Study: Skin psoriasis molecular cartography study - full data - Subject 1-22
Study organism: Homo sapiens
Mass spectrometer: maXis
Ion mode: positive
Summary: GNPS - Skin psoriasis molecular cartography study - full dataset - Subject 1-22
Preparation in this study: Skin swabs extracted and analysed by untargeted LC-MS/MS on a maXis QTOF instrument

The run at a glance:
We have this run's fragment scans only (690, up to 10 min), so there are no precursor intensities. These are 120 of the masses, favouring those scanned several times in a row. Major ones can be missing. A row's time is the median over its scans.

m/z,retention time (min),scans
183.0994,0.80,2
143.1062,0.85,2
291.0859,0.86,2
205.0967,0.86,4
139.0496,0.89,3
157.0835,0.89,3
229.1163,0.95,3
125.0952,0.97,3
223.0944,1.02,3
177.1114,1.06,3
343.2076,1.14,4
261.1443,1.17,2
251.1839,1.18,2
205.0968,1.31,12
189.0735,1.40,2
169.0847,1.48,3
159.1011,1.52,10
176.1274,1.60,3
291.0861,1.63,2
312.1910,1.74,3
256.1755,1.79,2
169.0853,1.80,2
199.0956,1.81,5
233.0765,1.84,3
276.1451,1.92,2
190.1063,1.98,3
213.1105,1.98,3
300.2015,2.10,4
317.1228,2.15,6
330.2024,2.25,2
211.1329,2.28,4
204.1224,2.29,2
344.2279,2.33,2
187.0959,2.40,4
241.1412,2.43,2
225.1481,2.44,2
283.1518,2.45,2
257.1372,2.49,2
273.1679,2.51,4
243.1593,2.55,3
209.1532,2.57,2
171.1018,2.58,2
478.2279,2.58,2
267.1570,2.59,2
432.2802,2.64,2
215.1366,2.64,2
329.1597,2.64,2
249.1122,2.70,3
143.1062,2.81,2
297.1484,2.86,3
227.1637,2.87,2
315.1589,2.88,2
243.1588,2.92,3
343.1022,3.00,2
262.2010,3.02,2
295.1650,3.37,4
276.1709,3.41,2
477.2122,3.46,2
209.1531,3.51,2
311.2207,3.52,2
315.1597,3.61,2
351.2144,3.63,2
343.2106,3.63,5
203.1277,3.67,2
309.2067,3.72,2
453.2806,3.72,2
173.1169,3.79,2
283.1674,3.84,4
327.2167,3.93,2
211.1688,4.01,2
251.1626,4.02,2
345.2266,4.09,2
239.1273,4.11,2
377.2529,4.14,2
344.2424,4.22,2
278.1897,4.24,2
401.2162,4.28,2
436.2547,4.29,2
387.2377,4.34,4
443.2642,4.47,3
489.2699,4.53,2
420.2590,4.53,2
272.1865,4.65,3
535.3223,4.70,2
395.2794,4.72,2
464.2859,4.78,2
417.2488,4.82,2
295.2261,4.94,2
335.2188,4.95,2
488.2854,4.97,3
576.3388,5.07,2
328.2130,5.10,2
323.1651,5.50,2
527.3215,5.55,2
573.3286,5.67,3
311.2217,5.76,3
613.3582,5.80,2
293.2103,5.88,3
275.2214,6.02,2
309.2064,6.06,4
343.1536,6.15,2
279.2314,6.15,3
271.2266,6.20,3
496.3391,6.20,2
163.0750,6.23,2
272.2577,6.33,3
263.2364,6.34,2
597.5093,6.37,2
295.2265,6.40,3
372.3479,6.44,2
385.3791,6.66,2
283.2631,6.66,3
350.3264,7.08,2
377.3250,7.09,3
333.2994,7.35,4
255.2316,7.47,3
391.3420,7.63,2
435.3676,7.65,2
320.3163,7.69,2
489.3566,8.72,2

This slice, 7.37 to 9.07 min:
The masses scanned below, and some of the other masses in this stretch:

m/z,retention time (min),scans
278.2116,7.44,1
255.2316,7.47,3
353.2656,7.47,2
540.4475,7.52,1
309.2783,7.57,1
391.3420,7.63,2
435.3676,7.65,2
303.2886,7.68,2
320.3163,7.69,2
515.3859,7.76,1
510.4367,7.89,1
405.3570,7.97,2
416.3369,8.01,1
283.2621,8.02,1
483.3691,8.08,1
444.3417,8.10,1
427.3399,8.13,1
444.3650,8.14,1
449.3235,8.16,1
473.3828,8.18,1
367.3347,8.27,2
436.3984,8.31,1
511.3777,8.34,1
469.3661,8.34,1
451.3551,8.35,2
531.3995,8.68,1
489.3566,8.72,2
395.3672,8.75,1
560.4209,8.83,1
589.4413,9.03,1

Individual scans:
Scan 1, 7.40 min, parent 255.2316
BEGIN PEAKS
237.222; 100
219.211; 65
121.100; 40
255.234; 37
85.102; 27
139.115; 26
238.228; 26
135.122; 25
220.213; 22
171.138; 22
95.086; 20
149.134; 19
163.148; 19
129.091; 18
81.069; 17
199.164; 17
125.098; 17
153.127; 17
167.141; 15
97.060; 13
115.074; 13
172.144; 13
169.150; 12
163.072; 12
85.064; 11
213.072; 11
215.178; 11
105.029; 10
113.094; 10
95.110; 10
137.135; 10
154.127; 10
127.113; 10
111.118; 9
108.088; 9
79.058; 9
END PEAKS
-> The ion is C16H31O2+.

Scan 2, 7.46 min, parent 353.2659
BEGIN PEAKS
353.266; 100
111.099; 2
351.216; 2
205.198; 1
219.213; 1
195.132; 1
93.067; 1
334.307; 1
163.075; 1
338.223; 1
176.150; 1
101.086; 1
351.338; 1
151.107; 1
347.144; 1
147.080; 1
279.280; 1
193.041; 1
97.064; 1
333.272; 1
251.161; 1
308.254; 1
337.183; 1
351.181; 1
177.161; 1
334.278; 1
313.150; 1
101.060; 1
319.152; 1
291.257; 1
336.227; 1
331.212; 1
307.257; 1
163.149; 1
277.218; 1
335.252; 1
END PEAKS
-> The ion is C19H38NaO4+. Another ion of the same compound would help confirm this.

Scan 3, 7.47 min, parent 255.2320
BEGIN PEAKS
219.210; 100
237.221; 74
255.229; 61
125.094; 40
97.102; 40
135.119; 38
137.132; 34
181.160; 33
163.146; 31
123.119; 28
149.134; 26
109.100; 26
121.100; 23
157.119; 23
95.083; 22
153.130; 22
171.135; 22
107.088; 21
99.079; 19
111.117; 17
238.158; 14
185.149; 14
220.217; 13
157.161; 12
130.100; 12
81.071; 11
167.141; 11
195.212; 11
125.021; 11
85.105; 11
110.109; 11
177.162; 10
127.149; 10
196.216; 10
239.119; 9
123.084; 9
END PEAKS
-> Mass differences fit H2O to 237.221, 2 H2O to 219.210, C2H4O2 to 195.212. Fragments with one fitting formula: 137.132 C10H17+, 127.149 C9H19+, 111.117 C8H15+, 97.102 C7H13+, 81.071 C6H9+.

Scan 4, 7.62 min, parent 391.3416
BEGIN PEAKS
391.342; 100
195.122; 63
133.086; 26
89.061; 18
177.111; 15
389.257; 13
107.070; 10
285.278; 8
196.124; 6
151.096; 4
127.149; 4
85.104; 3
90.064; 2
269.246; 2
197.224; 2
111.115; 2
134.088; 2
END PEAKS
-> Ion C22H47O5+, likely [M+H]+ of C22H46O5; structure open. (p = 0.96). Class: Organooxygen compounds.
Peak formulas, by exact mass:
  391.342 C22H47O5+ (precursor)
  285.278 C18H37O2+
  195.122 C8H19O5+
  151.096 C6H15O4+
  127.149 C9H19+
  107.070 C4H11O3+
Ranked candidates for C22H46O5 [M+H]+:
  2-[2-[2-(2-tetradecoxyethoxy)ethoxy]ethoxy]ethanol, CCCCCCCCCCCCCCOCCOCCOCCOCCO, p=48%
  something else, p=52%

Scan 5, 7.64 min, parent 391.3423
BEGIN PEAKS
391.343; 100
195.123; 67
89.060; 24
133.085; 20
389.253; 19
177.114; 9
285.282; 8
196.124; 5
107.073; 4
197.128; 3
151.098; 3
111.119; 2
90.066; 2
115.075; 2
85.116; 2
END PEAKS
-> Ion C22H47O5+, likely [M+H]+ of C22H46O5; structure open. This scan alone may not settle the call. (p = 0.78).
Peak formulas, by exact mass:
  391.343 C22H47O5+ (precursor)
  195.123 C8H19O5+
Ranked candidates for C22H46O5 [M+H]+:
  2-[2-[2-(2-tetradecoxyethoxy)ethoxy]ethoxy]ethanol, CCCCCCCCCCCCCCOCCOCCOCCOCCO, p=23%
  2-[2-[2-(2-tetradecan-6-yloxyethoxy)ethoxy]ethoxy]ethanol, CCCCCCCCC(CCCCC)OCCOCCOCCOCCO, p=7%
  2-[2-[2-(2-tetradecan-7-yloxyethoxy)ethoxy]ethoxy]ethanol, CCCCCCCC(CCCCCC)OCCOCCOCCOCCO, p=5%
  1-[2-[2-[2-(2-hexoxyethoxy)ethoxy]ethoxy]ethoxy]octane, CCCCCCCCOCCOCCOCCOCCOCCCCCC, p=4%
  1-[2-[2-[2-(2-heptoxyethoxy)ethoxy]ethoxy]ethoxy]heptane, CCCCCCCOCCOCCOCCOCCOCCCCCCC, p=3%
  something else, p=58%

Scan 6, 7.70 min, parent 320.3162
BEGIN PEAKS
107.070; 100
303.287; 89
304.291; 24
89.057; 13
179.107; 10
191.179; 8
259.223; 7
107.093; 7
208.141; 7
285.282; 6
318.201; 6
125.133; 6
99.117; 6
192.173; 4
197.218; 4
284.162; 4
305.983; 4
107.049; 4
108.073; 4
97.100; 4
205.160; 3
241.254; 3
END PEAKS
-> Tentatively 2-(2-tetradecoxyethoxy)ethanol, CCCCCCCCCCCCCCOCCOCCO or a related isomer (C18H38O3, [M+NH4]+). This scan alone may not settle the call. (p = 0.56).
Peak formulas, by exact mass:
  303.287 C18H39O3+ (loss of NH3)
  125.133 C9H17+
  107.070 C4H11O3+
  99.117 C7H15+

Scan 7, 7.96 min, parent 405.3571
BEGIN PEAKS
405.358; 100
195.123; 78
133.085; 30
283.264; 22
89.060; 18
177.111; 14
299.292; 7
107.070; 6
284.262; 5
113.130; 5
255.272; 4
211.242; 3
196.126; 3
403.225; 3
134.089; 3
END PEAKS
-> Ion C23H49O5+, likely [M+H]+ of C23H48O5; structure open. This scan alone may not settle the call. (p = 0.78).
Peak formulas, by exact mass:
  405.358 C23H49O5+ (precursor)
  299.292 C19H39O2+
  211.242 C15H31+
  195.123 C8H19O5+
  107.070 C4H11O3+
Ranked candidates for C23H48O5 [M+H]+:
  2-[2-[2-(2-pentadecoxyethoxy)ethoxy]ethoxy]ethanol, CCCCCCCCCCCCCCCOCCOCCOCCOCCO, p=27%
  1-[2-[2-[2-(2-heptoxyethoxy)ethoxy]ethoxy]ethoxy]octane, CCCCCCCCOCCOCCOCCOCCOCCCCCCC, p=5%
  1-[2-[2-[2-(2-pentoxyethoxy)ethoxy]ethoxy]ethoxy]decane, CCCCCCCCCCOCCOCCOCCOCCOCCCCC, p=5%
  2-[2-[2-(4-tridecoxybutoxy)ethoxy]ethoxy]ethanol, CCCCCCCCCCCCCOCCCCOCCOCCOCCO, p=4%
  2-[2-[2-(2-pentadecan-8-yloxyethoxy)ethoxy]ethoxy]ethanol, CCCCCCCC(CCCCCCC)OCCOCCOCCOCCO, p=3%
  something else, p=56%

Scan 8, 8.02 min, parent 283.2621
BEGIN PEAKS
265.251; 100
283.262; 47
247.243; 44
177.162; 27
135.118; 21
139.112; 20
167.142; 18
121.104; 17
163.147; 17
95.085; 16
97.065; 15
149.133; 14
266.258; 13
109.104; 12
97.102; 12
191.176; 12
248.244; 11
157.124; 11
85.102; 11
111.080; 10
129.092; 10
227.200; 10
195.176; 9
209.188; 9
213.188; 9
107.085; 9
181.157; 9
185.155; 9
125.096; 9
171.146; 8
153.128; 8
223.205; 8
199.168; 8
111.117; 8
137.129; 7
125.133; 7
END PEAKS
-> The ion is C18H35O2+. (p = 1.00).
Peak formulas, by exact mass:
  283.262 C18H35O2+ (precursor)
  265.251 C18H33O+ (loss of H2O)
  247.243 C18H31+ (loss of 2 H2O)
  227.200 C14H27O2+ (loss of C4H8)
  223.205 C15H27O+ (loss of C3H8O)
  209.188 C14H25O+ (loss of C4H10O)
  199.168 C12H23O2+ (loss of C6H12)
  167.142 C11H19O+
  153.128 C10H17O+
  149.133 C11H17+
  139.112 C9H15O+
  135.118 C10H15+
  129.092 C7H13O2+
  125.133 C9H17+
  125.096 C8H13O+
  111.117 C8H15+
  111.080 C7H11O+
  107.085 C8H11+
  97.102 C7H13+
  97.065 C6H9O+
  95.085 C7H11+
  85.102 C6H13+

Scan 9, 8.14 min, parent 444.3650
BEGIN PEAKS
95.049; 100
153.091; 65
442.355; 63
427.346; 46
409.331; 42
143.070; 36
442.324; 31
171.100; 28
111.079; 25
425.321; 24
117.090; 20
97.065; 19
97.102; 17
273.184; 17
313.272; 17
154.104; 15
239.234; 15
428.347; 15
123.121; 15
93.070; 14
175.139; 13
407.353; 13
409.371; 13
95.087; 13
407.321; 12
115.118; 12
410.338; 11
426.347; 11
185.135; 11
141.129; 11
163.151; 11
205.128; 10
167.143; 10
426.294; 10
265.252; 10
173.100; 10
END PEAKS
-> Fragments with one fitting formula: 93.070 C7H9+. Tentative formulas, best first: C25H50NO5+ 0.13.

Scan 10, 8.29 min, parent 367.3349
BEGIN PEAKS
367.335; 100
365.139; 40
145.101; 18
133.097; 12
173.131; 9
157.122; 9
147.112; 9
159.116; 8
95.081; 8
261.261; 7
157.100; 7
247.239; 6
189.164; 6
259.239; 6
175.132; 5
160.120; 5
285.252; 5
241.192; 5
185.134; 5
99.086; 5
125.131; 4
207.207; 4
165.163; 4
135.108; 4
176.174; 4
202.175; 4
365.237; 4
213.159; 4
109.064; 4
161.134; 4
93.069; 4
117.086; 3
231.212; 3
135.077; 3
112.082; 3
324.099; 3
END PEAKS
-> Best ion formula, uncertain: C27H43+.

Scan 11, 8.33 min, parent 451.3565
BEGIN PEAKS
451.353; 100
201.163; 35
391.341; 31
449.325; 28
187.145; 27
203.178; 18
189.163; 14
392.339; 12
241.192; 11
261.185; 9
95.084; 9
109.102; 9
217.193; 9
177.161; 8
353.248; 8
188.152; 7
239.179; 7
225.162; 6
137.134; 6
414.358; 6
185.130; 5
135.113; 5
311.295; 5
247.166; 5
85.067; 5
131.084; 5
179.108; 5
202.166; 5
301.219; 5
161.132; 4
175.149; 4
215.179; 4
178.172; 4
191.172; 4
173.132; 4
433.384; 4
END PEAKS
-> The ion is C31H47O2+. This scan alone may not settle the call.

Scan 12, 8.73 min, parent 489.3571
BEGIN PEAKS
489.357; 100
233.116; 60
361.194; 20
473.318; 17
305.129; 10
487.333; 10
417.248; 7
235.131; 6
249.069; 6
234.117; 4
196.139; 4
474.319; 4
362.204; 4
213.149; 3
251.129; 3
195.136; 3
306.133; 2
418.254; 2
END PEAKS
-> Best ion formula, uncertain: C30H49O5+. This scan alone may not settle the call.

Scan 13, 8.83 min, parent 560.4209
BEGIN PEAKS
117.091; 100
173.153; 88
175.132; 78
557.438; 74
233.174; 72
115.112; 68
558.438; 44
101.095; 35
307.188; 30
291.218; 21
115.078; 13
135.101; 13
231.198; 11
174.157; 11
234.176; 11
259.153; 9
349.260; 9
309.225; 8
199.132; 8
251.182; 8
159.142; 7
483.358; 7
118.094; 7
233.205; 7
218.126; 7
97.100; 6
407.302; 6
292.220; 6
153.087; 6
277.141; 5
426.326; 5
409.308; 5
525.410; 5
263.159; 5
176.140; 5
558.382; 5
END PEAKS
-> Fragments with one fitting formula: 135.101 C6H15O3+, 97.100 C7H13+.

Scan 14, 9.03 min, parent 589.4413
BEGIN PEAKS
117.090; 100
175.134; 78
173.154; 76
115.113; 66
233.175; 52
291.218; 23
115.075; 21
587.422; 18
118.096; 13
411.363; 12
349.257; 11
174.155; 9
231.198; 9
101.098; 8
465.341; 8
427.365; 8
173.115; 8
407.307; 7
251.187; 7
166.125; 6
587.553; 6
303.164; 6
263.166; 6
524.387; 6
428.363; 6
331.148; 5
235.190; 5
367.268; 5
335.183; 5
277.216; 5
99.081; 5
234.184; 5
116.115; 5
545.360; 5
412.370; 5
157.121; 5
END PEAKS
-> Fragments with one fitting formula: 115.113 C7H15O+. Tentative formulas, best first: C31H61N2O8+ 0.22.

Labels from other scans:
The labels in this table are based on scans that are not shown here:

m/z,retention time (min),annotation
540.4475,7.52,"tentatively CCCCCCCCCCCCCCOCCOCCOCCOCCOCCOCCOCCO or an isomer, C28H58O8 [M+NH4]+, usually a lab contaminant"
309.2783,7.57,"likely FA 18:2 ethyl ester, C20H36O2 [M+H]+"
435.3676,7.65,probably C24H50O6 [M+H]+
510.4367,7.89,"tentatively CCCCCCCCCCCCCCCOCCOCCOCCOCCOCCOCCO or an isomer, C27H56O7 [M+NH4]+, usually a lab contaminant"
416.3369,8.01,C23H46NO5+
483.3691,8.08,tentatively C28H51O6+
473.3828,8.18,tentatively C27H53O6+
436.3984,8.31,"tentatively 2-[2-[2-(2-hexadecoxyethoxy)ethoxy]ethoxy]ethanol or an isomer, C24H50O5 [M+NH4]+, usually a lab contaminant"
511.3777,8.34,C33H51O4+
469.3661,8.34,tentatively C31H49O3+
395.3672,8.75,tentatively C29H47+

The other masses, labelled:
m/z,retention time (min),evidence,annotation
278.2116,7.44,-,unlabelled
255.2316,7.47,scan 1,probably C16H31O2+
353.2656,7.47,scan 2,probably C19H38NaO4+
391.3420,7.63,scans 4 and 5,probably C22H46O5 [M+H]+
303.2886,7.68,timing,"probably [M+H]+ of the molecule that gives 320.3163 (tentatively 2-(2-tetradecoxyethoxy)ethanol or an isomer), usually a lab contaminant"
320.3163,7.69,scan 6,"tentatively 2-(2-tetradecoxyethoxy)ethanol or an isomer, C18H38O3 [M+NH4]+, usually a lab contaminant"
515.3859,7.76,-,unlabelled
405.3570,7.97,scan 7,probably C23H48O5 [M+H]+
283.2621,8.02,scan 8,C18H35O2+
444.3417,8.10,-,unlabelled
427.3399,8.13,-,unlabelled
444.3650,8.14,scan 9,unlabelled
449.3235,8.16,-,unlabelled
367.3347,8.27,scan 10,tentatively C27H43+
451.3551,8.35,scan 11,probably C31H47O2+
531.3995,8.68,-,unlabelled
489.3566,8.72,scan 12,tentatively C30H49O5+
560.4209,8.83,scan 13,unlabelled
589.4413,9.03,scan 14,unlabelled

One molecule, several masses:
- At 7.69 min, 2 masses probably come from one molecule, tentatively 2-(2-tetradecoxyethoxy)ethanol or an isomer (C18H38O3), usually a lab contaminant: 320.3163 [M+NH4]+ and 303.2886 [M+H]+.